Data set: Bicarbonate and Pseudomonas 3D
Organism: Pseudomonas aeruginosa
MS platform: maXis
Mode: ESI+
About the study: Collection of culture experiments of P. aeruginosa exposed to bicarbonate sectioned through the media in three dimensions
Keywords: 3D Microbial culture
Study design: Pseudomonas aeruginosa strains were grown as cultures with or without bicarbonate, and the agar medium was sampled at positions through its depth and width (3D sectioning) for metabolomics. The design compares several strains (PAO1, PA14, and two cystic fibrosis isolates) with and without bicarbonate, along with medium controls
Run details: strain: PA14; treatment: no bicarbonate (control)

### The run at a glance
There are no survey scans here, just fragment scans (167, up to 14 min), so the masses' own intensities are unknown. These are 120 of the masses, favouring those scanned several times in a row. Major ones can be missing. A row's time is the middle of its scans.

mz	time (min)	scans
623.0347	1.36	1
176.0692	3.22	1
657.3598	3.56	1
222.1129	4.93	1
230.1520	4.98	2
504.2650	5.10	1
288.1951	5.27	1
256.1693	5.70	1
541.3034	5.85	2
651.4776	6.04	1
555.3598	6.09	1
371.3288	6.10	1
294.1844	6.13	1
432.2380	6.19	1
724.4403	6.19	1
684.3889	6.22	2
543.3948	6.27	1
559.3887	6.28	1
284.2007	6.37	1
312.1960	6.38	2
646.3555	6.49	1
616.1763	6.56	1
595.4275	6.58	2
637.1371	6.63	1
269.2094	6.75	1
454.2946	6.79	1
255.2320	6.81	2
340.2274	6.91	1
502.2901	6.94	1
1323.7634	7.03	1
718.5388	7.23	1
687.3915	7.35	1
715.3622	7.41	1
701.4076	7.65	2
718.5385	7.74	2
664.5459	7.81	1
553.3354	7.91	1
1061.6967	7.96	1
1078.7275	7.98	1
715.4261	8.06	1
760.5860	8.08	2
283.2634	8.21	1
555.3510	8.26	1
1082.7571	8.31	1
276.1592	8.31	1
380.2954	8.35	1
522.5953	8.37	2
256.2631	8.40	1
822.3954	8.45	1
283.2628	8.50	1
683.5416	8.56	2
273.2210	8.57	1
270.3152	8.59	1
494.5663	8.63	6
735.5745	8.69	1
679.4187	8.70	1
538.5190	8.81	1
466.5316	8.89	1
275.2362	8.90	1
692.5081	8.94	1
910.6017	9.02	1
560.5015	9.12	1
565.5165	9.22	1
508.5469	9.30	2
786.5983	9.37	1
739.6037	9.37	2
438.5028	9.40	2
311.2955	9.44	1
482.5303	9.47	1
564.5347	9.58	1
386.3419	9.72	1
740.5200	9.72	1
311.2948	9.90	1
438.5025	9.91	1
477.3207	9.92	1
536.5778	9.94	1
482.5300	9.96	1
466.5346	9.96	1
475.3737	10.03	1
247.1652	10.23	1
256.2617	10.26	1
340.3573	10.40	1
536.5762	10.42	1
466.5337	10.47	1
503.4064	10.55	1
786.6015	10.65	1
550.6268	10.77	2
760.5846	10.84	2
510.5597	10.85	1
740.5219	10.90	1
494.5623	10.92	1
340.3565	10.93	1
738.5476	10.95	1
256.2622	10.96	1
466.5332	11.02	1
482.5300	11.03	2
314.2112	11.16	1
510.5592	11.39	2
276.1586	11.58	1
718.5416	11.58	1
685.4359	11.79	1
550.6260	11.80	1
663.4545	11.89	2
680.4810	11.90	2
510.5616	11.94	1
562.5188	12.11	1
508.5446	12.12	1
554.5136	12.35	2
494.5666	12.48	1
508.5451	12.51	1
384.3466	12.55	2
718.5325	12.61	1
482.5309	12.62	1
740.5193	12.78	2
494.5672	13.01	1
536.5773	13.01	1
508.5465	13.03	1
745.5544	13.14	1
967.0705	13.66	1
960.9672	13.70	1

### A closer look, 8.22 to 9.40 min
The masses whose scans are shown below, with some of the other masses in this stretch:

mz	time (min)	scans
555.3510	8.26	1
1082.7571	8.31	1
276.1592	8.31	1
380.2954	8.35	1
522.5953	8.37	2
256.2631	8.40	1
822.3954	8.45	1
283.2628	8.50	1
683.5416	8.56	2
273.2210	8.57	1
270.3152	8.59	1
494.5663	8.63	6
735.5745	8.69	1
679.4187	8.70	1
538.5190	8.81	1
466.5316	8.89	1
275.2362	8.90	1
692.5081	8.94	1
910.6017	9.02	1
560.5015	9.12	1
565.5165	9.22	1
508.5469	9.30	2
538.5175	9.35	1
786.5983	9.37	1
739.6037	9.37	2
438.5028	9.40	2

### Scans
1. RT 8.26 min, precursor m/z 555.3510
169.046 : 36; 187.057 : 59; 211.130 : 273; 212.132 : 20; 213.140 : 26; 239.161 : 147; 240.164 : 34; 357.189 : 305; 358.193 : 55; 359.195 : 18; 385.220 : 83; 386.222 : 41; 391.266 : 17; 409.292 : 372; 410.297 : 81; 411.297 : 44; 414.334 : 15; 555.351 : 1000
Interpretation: [M+Na]+ of C28H52O9; a weak lead is CCCCCCCCCC(CC(=O)O)OC(=O)CC(CCCCCCC)OC1OC(C)C(O)C(O)C1O or something close to it. (p = 0.52).
Chance of each structure for C28H52O9 [M+Na]+: CCCCCCCCCC(CC(=O)O)OC(=O)CC(CCCCCCC)OC1OC(C)C(O)C(O)C1O, p=40%; CCCCCCCCCC(CC(=O)OC(CCCCCCC)CC(=O)O)OC1OC(C)C(O)C(O)C1O, p=15%; other, p=45%
Assigned peaks: 169.046 C6H10NaO4+; 187.057 C6H12NaO5+; 211.130 C10H20NaO3+; 239.161 C12H24NaO3+; 391.266 C20H39O7+; 409.292 C22H42NaO5+; 555.351 C28H52NaO9+ precursor

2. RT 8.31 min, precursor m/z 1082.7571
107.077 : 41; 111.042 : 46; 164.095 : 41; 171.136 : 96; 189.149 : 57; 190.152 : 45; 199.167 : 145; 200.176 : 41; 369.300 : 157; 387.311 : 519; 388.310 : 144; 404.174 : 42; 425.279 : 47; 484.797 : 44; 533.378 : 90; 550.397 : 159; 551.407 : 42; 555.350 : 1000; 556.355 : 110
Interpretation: Appears at about the same time as scan 1, and the two masses fit one molecule, C28H52O9, as [M+Na]+ there and [2M+NH4]+ here. So this ion is probably C56H108NO18+.

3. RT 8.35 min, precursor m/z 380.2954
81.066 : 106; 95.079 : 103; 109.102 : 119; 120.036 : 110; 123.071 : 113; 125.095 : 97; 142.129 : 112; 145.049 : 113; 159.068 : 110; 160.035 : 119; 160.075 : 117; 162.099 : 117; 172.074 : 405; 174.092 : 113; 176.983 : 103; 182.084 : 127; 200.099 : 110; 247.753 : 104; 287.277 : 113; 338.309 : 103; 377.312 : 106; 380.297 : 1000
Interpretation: Best ion formula, uncertain: C26H38NO+. A better scan would help confirm this. Much of the strong signal is not assigned to this ion.

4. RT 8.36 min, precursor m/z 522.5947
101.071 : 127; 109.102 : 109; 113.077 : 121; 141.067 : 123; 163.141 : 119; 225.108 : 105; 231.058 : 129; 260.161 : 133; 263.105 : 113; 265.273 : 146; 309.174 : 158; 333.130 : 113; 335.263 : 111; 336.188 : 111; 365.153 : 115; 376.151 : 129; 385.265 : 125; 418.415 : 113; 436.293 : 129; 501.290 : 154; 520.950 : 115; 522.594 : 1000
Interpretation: Best ion formula, uncertain: C36H76N+. A better scan would help confirm this. Much of the strong signal is not assigned to this ion.

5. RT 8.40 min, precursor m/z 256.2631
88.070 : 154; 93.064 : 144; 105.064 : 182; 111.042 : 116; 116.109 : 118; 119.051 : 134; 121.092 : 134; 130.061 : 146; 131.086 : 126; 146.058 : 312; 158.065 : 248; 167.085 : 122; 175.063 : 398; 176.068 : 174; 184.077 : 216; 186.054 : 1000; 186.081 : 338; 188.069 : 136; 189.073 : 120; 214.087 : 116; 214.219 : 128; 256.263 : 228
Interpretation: Best ion formula, uncertain: C16H34NO+. The call may need more than this one scan. Much of the strong signal is not assigned to this ion.

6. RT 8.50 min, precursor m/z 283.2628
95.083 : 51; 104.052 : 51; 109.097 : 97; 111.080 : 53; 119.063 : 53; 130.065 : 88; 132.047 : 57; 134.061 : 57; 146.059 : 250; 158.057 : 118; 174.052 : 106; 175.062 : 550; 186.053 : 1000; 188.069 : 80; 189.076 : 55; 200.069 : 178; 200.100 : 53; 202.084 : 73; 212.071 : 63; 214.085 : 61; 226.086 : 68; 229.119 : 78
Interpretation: Best ion formula, uncertain: C18H35O2+. A better scan would help confirm this. Much of the strong signal is not assigned to this ion.

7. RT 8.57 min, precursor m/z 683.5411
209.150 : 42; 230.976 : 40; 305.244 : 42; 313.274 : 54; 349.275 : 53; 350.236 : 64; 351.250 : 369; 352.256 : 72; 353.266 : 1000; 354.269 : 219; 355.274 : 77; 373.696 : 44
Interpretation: Best ion formula, uncertain: C38H76NaO8+. A better scan would help confirm this. (p = 0.87).
Assigned peaks: 209.150 C11H22NaO2+; 305.244 C18H34NaO2+; 313.274 C19H37O3+; 349.275 C22H37O3+

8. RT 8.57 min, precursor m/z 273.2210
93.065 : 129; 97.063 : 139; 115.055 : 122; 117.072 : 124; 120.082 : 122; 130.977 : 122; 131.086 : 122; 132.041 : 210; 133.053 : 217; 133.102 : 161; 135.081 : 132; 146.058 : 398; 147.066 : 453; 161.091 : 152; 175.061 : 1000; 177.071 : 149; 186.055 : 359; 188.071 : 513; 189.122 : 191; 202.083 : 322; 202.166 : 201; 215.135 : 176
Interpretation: Low-mass fragments fit 135.081 C9H11O+, 133.102 C10H13+, 131.086 C10H11+.

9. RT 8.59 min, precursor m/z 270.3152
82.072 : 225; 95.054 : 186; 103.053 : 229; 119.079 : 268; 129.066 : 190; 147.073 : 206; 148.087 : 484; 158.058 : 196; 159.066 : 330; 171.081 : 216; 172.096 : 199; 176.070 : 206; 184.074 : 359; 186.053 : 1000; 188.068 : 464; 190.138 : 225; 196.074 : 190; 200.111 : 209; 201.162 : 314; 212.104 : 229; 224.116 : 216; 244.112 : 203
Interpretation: Unassigned.

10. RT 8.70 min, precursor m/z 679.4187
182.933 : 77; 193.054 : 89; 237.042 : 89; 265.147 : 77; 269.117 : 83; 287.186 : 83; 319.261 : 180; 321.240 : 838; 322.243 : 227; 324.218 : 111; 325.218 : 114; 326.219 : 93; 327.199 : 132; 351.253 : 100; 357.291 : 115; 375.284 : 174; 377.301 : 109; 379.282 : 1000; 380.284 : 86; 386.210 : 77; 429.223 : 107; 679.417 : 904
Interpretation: Likely CC(C)(C)c1cc(CCC(=O)OCC(CO)(CO)COC(=O)CCc2cc(C(C)(C)C)c(O)c(C(C)(C)C)c2)cc(C(C)(C)C)c1O (C39H60O8, [M+Na]+). Another ion of the same compound would help confirm this. (p = 0.71).
Assigned peaks: 269.117 C17H17O3+; 287.186 C15H27O5+; 327.199 C14H31O8+; 351.253 C21H35O4+; 375.284 C22H40NaO3+; 377.301 C22H42NaO3+; 429.223 C23H34NaO6+; 679.417 C39H60NaO8+ precursor

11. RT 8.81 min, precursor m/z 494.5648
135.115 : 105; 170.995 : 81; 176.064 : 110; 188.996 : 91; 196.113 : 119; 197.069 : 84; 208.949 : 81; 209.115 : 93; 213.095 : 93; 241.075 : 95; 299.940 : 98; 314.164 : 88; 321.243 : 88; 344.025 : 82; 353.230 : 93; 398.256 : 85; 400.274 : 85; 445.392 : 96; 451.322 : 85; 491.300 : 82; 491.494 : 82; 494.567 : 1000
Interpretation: Best ion formula, uncertain: C34H72N+.

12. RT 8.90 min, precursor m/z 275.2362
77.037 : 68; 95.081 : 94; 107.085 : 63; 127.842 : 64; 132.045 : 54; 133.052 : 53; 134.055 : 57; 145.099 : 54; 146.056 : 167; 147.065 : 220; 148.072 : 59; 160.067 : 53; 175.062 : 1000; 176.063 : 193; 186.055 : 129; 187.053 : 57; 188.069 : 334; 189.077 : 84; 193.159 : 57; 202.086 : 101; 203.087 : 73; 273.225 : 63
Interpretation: Best ion formula, uncertain: C19H31O+. A better scan would help confirm this. Much of the strong signal is not assigned to this ion.

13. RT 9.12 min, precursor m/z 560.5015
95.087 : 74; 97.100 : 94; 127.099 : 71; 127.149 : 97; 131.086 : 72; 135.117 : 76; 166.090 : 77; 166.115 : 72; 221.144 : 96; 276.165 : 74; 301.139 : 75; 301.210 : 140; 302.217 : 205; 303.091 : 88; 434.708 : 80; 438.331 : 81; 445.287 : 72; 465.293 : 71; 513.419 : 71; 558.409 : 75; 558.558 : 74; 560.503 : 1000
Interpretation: Ion formula C34H67NNaO3+; adduct and structure open. Another ion of the same compound would help confirm this.

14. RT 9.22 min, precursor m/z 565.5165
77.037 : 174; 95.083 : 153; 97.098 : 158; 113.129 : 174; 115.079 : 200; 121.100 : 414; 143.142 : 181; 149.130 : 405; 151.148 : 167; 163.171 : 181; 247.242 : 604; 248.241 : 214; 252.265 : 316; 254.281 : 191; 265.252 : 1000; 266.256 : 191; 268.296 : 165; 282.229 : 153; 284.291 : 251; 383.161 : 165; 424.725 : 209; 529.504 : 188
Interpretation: Best ion formula, uncertain: C36H69O4+. Much of the strong signal is not assigned to this ion.

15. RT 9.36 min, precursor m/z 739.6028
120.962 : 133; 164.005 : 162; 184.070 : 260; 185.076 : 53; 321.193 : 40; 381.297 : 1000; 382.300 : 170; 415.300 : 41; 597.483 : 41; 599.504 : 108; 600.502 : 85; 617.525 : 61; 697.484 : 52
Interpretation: Best ion formula, uncertain: C42H84NaO8+. A better scan would help confirm this. (p = 0.62).
Assigned peaks: 321.193 C15H29O7+; 415.300 C21H44NaO6+

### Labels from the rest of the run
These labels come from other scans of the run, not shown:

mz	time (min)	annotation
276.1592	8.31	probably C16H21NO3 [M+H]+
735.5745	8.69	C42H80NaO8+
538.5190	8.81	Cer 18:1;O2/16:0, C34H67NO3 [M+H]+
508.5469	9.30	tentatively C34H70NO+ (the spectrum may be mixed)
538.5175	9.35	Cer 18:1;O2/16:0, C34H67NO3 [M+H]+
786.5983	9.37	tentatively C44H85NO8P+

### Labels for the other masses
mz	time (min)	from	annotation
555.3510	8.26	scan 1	tentatively CCCCCCCCCC(CC(=O)O)OC(=O)CC(CCCCCCC)OC1OC(C)C(O)C(O)C1O or an isomer, C28H52O9 [M+Na]+
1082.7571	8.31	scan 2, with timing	probably [2M+NH4]+ of the molecule that gives 555.3510 (C28H52O9)
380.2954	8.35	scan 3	tentatively C26H38NO+ (the spectrum may be mixed)
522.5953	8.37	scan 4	tentatively C36H76N+ (the spectrum may be mixed)
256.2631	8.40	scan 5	tentatively C16H34NO+ (the spectrum may be mixed)
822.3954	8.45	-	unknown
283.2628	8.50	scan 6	tentatively C18H35O2+ (the spectrum may be mixed)
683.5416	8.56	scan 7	tentatively C38H76NaO8+
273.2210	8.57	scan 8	unknown
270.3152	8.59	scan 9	unknown
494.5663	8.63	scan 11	tentatively C34H72N+
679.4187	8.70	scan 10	likely CC(C)(C)c1cc(CCC(=O)OCC(CO)(CO)COC(=O)CCc2cc(C(C)(C)C)c(O)c(C(C)(C)C)c2)cc(C(C)(C)C)c1O, C39H60O8 [M+Na]+, usually a lab contaminant
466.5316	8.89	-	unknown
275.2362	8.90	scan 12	tentatively C19H31O+ (the spectrum may be mixed)
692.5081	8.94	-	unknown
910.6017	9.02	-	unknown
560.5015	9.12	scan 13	probably C34H67NNaO3+
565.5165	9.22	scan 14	tentatively C36H69O4+ (the spectrum may be mixed)
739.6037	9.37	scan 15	tentatively C42H84NaO8+
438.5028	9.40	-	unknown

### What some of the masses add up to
- At 8.26 min, 2 masses probably come from one molecule, tentatively CCCCCCCCCC(CC(=O)O)OC(=O)CC(CCCCCCC)OC1OC(C)C(O)C(O)C1O or an isomer (C28H52O9): 555.3510 [M+Na]+ and 1082.7571 [2M+NH4]+.